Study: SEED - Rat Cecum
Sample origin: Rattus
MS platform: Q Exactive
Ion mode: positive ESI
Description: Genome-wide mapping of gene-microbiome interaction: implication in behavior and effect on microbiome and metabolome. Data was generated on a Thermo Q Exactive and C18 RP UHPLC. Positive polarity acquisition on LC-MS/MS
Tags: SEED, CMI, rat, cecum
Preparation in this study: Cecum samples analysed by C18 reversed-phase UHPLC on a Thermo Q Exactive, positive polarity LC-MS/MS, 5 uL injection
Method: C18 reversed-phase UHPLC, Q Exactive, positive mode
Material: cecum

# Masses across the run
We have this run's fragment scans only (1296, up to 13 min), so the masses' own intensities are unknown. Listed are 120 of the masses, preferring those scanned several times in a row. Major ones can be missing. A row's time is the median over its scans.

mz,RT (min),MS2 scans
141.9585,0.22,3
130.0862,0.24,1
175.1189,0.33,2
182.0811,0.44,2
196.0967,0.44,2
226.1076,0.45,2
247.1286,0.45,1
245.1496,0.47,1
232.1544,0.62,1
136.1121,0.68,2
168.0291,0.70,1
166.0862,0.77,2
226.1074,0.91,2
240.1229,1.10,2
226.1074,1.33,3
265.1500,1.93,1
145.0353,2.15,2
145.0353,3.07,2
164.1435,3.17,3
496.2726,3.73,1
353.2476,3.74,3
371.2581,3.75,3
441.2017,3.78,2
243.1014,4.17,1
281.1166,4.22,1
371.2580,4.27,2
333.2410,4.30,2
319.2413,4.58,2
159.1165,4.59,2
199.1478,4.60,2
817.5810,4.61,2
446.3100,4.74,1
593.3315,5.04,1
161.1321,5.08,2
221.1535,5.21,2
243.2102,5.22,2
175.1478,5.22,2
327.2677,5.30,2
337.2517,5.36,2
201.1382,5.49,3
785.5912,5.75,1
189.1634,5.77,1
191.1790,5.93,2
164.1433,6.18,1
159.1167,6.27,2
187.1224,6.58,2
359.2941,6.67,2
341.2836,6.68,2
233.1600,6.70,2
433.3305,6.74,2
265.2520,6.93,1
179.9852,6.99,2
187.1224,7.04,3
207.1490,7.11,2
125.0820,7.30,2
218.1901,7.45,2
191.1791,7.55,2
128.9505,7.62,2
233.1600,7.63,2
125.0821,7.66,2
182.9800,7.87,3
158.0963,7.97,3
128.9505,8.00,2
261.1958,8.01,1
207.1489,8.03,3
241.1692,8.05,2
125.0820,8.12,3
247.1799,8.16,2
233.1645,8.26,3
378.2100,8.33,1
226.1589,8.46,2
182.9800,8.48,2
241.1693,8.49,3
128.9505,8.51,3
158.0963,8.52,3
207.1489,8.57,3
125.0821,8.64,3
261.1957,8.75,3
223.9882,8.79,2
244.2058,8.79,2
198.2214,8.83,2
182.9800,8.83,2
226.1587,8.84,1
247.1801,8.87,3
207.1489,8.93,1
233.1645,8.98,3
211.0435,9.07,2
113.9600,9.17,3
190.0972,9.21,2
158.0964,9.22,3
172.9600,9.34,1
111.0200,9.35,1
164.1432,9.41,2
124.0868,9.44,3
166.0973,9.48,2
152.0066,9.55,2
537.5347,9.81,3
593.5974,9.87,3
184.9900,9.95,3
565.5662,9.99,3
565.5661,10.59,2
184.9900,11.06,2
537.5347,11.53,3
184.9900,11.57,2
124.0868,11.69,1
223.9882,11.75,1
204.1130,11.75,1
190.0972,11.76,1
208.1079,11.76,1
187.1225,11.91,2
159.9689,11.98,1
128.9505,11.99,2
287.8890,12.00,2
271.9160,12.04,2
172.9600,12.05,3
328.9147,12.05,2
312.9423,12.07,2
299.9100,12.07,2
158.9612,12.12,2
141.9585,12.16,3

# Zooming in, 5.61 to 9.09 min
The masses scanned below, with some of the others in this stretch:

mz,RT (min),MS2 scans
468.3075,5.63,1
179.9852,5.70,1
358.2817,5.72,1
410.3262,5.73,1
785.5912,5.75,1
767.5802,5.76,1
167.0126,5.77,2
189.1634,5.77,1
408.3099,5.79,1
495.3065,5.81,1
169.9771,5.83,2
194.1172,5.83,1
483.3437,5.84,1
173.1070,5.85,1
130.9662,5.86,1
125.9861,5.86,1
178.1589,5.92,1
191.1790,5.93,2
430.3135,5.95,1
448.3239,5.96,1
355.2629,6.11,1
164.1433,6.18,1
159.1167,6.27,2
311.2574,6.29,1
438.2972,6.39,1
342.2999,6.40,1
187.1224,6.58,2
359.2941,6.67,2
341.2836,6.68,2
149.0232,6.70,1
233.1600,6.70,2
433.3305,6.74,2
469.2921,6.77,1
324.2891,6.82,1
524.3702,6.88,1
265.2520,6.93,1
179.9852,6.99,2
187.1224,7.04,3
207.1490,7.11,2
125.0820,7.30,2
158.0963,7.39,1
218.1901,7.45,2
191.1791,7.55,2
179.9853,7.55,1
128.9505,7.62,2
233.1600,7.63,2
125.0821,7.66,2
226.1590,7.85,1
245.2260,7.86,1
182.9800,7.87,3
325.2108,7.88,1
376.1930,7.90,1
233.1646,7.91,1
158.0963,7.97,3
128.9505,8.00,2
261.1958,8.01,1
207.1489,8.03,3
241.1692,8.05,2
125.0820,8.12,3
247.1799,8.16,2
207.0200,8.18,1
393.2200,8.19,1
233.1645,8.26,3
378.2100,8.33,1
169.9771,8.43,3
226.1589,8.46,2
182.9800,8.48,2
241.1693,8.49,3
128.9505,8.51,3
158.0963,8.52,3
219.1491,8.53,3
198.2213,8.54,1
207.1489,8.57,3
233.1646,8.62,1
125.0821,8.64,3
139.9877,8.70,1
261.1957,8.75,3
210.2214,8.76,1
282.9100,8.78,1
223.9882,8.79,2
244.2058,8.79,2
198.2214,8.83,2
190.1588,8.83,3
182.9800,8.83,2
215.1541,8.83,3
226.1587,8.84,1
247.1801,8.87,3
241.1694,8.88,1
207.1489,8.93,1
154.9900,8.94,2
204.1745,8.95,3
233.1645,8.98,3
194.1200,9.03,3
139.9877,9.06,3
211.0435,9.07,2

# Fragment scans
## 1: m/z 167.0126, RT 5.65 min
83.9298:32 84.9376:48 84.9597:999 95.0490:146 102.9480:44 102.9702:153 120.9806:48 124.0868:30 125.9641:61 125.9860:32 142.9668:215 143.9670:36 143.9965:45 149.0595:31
Reads as inorganic or metal-containing ion.

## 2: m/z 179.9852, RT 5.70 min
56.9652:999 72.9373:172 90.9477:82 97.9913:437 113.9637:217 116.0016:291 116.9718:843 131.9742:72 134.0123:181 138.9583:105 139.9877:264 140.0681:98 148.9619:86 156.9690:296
Reads as inorganic or metal-containing ion.

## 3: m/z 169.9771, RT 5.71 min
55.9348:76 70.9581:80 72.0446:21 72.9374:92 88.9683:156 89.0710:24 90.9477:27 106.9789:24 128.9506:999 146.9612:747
Reads as inorganic or metal-containing ion.

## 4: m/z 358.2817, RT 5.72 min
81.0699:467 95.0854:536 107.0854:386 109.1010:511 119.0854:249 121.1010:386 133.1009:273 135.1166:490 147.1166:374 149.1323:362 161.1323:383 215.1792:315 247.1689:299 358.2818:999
Fragments with one fitting formula: 135.1166 C10H15+, 121.1010 C9H13+, 109.1010 C8H13+, 95.0854 C7H11+, 81.0699 C6H9+.

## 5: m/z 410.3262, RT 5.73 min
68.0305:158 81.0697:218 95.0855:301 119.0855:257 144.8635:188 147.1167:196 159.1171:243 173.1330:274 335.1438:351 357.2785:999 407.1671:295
Assigned ions: 357.2785 C24H37O2+, 173.1330 C13H17+, 95.0855 C7H11+. Likely formula C24H40O4 ([M+NH4]+, ion C24H44NO4+).
Structure candidates for C24H40O4 [M+NH4]+, most likely first: 7% CC(CCC(=O)O)C1CCC2C3CCC4CC(O)CCC4(C)C3C(O)CC12C; 5% 11beta,12beta-Dihydroxy-5beta-cholan-24-oic Acid, CC(CCC(=O)O)C1CCC2C3CCC4CCCCC4(C)C3C(O)C(O)C12C; 4% Hyodeoxycholic acid, CC(CCC(=O)O)C1CCC2C3CC(O)C4CC(O)CCC4(C)C3CCC12C; 4% Deoxycholic acid, CC(CCC(=O)O)C1CCC2C3CCC4CC(O)CCC4(C)C3CC(O)C12C; 3% ChenoDeoxyCholic acid, CC(CCC(=O)O)C1CCC2C3C(O)CC4CC(O)CCC4(C)C3CCC12C; 77% none of these

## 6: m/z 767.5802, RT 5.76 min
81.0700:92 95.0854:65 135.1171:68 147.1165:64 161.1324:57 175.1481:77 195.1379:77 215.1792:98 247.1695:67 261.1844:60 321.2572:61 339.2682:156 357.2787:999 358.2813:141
Tentatively CC(CCC(=O)OC1CCC2(C)C(CCC3C2CC(O)C2(C)C(C(C)CCC(=O)O)CCC32)C1)C1CCC2C3CCC4CC(O)CCC4(C)C3CC(O)C12C or a related isomer (C48H78O7, [M+H]+). Class: Steroids and steroid derivatives.

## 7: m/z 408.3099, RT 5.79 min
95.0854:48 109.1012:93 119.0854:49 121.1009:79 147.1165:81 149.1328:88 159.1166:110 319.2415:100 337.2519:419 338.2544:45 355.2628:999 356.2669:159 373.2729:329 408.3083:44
Fragments: 373.2729 C24H37O3+, 355.2628 C24H35O2+, 337.2519 C24H33O+, 159.1166 C12H15+. Tentatively 7alpha-hydroxy-3-oxo-5beta-cholan-24-oate, CC(CCC(=O)O)C1CCC2C3C(O)CC4CC(=O)CCC4(C)C3CCC12C or a related isomer (C24H38O4, [M+NH4]+). Class: Steroids and steroid derivatives.

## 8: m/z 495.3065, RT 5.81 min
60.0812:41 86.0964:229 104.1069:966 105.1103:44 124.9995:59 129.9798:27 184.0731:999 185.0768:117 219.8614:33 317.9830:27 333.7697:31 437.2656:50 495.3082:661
Candidate ion formulas, none certain: C26H43N2O7+ 0.21. Fragments with one fitting formula: 104.1069 C5H14NO+, 86.0964 C5H12N+.

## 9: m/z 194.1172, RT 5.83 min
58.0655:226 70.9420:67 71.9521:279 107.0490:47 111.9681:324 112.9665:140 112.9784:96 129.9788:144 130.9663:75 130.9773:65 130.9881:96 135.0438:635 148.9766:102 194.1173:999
Likely formula C11H16NO2 ([M]+, ion C11H16NO2+).

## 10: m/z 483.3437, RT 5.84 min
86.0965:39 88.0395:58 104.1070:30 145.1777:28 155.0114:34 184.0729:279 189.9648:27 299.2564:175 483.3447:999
Fragments with one fitting formula: 104.1070 C5H14NO+, 88.0395 C3H6NO2+, 86.0965 C5H12N+.

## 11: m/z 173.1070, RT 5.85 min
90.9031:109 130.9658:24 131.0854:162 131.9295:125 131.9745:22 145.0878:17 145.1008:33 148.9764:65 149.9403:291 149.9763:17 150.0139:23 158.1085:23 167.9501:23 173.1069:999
Reads as inorganic or metal-containing ion. A better scan would help confirm this.

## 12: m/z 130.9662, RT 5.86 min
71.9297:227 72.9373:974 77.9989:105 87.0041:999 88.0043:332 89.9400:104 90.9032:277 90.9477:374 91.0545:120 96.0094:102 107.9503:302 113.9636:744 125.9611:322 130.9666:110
Reads as inorganic or metal-containing ion.

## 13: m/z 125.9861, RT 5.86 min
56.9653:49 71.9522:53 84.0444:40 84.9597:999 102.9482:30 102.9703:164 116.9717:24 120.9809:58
Likely calcium adduct ion: CaC3H4NO2+.

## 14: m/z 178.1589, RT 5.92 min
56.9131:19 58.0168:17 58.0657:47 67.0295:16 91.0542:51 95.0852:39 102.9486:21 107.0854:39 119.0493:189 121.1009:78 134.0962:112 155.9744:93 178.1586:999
Assigned ions: 134.0962 C9H12N+, 121.1009 C9H13+, 107.0854 C8H11+, 95.0852 C7H11+, 91.0542 C7H7+, 58.0657 C3H8N+. Ion formula probably C12H20N+.

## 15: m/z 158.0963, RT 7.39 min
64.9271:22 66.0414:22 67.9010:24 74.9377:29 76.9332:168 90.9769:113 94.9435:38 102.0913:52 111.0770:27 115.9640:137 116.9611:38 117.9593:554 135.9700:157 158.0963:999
Reads as inorganic or metal-containing ion.

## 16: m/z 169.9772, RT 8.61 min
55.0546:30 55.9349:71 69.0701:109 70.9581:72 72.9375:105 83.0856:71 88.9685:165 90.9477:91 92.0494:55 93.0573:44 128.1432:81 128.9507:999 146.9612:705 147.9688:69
Reads as inorganic or metal-containing ion.

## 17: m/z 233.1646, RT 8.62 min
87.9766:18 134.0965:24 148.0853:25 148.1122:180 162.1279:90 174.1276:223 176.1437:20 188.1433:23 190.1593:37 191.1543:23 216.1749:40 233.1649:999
Likely formula C14H20N2O ([M+H]+, ion C14H21N2O+).

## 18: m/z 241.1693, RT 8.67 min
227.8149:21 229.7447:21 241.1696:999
Ion formula probably C16H21N2+. A better scan would help confirm this.

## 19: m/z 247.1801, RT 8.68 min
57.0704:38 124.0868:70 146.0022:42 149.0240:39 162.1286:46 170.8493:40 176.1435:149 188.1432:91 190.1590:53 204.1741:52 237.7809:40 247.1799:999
Ion formula probably C15H23N2O+. A better scan would help confirm this.

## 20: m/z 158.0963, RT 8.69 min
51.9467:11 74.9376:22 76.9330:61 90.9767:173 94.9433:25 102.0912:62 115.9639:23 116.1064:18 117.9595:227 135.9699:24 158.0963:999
Reads as inorganic or metal-containing ion. A better scan would help confirm this.

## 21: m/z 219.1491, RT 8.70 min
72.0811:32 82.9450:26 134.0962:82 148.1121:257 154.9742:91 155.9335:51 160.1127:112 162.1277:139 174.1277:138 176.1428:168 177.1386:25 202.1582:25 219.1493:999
Fragments: 176.1428 C12H18N+, 174.1277 C12H16N+, 162.1277 C11H16N+, 148.1121 C10H14N+. Likely formula C13H18N2O ([M+H]+, ion C13H19N2O+).

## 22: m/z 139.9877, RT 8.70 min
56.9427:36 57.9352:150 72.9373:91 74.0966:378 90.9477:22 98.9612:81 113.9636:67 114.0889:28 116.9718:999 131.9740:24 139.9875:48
Reads as inorganic or metal-containing ion. A better scan would help confirm this.

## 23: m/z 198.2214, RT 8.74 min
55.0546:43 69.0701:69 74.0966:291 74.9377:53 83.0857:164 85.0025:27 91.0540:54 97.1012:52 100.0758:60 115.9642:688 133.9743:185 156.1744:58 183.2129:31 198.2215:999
Likely formula C13H27N ([M+H]+, ion C13H28N+).

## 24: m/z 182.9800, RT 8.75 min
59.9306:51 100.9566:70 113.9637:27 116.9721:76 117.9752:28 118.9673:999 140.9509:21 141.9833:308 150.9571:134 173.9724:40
Reads as inorganic or metal-containing ion.

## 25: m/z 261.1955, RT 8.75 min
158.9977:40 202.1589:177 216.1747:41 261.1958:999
Peaks explained: 216.1747 C15H22N+, 202.1589 C14H20N+. Likely formula C16H24N2O ([M+H]+, ion C16H25N2O+).

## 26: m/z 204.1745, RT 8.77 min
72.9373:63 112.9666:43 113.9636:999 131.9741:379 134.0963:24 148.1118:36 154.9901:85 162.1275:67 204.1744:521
Ion formula probably C14H22N+. The call may need more than this one scan. Much of the strong signal is not assigned to this ion.

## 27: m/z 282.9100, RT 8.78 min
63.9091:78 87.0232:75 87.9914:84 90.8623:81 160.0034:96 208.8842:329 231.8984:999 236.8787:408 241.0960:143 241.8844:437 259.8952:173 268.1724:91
Reads as inorganic or metal-containing ion.

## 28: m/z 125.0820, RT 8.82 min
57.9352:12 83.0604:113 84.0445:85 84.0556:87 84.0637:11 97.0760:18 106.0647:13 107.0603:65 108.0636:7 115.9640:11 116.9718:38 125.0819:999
Ion formula probably C5H9N4+.

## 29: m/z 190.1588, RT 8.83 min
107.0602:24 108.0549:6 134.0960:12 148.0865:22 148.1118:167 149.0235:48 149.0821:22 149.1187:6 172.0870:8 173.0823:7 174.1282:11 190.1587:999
The ion is C13H20N+. A better scan would help confirm this.
Structure candidates for C13H19N [M+H]+, most likely first: 4% 3,3-dimethyl-6-propan-2-yl-1,2-dihydroindole, CC(C)c1ccc2c(c1)NCC2(C)C; 4% 2-methyl-8-propan-2-yl-1,2,3,4-tetrahydroquinoline, CC1CCc2cccc(C(C)C)c2N1; 3% 3,3-dimethyl-7-propan-2-yl-1,2-dihydroindole, CC(C)c1cccc2c1NCC2(C)C; 89% none of these

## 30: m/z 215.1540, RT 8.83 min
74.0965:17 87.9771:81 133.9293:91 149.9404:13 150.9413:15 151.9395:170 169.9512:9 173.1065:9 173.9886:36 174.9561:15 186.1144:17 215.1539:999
Reads as inorganic or metal-containing ion.

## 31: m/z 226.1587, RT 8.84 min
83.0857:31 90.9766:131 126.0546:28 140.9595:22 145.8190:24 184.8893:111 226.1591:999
Ion formula probably C16H20N+. A better scan would help confirm this.

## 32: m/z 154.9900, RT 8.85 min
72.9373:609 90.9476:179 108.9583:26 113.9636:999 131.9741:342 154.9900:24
Reads as inorganic or metal-containing ion.

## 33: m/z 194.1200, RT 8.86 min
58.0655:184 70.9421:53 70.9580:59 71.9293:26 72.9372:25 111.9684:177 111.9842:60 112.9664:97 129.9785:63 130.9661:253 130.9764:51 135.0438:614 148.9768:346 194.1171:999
Assigned ions: 135.0438 C8H7O2+, 58.0655 C3H8N+. Likely formula C11H15NO2 ([M+H]+, ion C11H16NO2+).

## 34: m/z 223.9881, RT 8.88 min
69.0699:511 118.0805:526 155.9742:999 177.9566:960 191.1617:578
Reads as inorganic or metal-containing ion. A better scan would help confirm this.

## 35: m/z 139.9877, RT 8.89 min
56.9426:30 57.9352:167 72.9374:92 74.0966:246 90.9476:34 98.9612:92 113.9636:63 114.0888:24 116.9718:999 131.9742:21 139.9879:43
Reads as inorganic or metal-containing ion.

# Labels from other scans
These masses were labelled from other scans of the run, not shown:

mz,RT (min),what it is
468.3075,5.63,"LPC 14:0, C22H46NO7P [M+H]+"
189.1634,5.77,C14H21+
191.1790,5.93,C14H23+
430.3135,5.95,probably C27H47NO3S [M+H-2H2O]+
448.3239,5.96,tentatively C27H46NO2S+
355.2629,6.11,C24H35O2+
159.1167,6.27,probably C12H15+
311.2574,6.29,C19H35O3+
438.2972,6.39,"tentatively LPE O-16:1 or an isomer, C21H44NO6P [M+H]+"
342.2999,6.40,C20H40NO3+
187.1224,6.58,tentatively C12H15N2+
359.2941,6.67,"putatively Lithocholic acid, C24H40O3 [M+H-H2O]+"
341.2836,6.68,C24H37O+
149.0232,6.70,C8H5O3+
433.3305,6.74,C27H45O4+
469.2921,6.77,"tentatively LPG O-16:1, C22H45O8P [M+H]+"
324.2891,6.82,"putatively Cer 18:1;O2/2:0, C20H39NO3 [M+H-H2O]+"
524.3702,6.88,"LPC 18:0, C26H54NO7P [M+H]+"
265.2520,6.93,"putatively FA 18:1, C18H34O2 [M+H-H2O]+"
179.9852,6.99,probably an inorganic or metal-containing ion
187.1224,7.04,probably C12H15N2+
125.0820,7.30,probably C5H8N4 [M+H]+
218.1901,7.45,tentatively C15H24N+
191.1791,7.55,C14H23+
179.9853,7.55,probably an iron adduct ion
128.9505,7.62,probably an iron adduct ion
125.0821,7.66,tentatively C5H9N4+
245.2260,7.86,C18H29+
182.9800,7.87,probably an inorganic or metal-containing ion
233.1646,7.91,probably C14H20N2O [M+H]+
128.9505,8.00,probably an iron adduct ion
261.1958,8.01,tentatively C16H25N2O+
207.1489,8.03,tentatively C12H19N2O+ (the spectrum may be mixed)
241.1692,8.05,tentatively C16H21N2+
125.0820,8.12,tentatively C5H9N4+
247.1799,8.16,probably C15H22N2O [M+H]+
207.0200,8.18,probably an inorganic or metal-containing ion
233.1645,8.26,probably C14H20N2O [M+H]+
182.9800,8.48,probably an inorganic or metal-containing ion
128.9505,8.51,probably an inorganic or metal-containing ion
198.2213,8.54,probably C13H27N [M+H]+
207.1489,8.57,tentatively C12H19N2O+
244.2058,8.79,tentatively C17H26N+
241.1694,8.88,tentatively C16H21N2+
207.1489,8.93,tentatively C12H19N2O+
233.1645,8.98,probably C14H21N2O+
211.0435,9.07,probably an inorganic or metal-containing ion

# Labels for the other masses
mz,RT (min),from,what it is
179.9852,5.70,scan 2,probably an inorganic or metal-containing ion
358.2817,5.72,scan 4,unknown
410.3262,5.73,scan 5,probably C24H40O4 [M+NH4]+
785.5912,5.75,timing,probably [2M+H]+ of the molecule that gives 410.3262 (C24H40O4)
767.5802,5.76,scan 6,"tentatively CC(CCC(=O)OC1CCC2(C)C(CCC3C2CC(O)C2(C)C(C(C)CCC(=O)O)CCC32)C1)C1CCC2C3CCC4CC(O)CCC4(C)C3CC(O)C12C or an isomer, C48H78O7 [M+H]+"
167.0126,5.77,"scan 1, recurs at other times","probably an inorganic or metal-containing ion (perhaps background, or a peak's tail)"
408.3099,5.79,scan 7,"tentatively 7alpha-hydroxy-3-oxo-5beta-cholan-24-oate or an isomer, C24H38O4 [M+NH4]+"
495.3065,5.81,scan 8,unknown
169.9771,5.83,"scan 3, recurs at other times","probably an inorganic or metal-containing ion (perhaps background, or a peak's tail)"
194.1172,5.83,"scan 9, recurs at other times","probably C11H16NO2 [M]+ (perhaps background, or a peak's tail)"
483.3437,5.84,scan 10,unknown
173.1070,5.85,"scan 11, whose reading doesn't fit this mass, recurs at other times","unknown (perhaps background, or a peak's tail)"
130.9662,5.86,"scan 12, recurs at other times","probably an inorganic or metal-containing ion (perhaps background, or a peak's tail)"
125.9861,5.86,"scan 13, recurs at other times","probably a calcium adduct ion (perhaps background, or a peak's tail)"
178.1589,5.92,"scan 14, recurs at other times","tentatively C12H20N+ (perhaps background, or a peak's tail)"
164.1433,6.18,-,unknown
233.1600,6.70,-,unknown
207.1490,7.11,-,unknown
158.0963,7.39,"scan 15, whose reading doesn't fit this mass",unknown
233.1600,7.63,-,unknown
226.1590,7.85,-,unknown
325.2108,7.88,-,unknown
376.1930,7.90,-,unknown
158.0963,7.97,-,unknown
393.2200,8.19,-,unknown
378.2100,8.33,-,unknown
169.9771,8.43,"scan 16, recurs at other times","probably an inorganic or metal-containing ion (perhaps background, or a peak's tail)"
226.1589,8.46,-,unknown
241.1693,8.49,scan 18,tentatively C16H21N2+
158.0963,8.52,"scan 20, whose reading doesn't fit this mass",unknown
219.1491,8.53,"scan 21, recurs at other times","probably C13H18N2O [M+H]+ (perhaps background, or a peak's tail)"
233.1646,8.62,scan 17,probably C14H20N2O [M+H]+
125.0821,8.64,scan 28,tentatively C5H9N4+
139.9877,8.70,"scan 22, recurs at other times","probably an inorganic or metal-containing ion (perhaps background, or a peak's tail)"
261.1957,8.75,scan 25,probably C16H24N2O [M+H]+
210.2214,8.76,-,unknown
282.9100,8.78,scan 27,probably an inorganic or metal-containing ion
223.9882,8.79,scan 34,probably an inorganic or metal-containing ion
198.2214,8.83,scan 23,probably C13H27N [M+H]+
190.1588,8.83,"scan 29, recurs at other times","probably C13H20N+ (perhaps background, or a peak's tail)"
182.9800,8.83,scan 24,probably an inorganic or metal-containing ion
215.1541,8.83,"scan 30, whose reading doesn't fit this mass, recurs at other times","unknown (perhaps background, or a peak's tail)"
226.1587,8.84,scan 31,tentatively C16H20N+
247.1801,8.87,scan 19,tentatively C15H23N2O+
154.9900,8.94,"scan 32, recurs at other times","probably an inorganic or metal-containing ion (perhaps background, or a peak's tail)"
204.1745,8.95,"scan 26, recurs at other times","tentatively C14H22N+ (the spectrum may be mixed) (perhaps background, or a peak's tail)"
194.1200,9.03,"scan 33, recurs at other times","probably C11H15NO2 [M+H]+ (perhaps background, or a peak's tail)"
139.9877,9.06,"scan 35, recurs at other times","probably an inorganic or metal-containing ion (perhaps background, or a peak's tail)"

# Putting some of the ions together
- At 5.73 min, 2 masses probably come from one molecule, C24H40O4: 410.3262 [M+NH4]+ and 785.5912 [2M+H]+.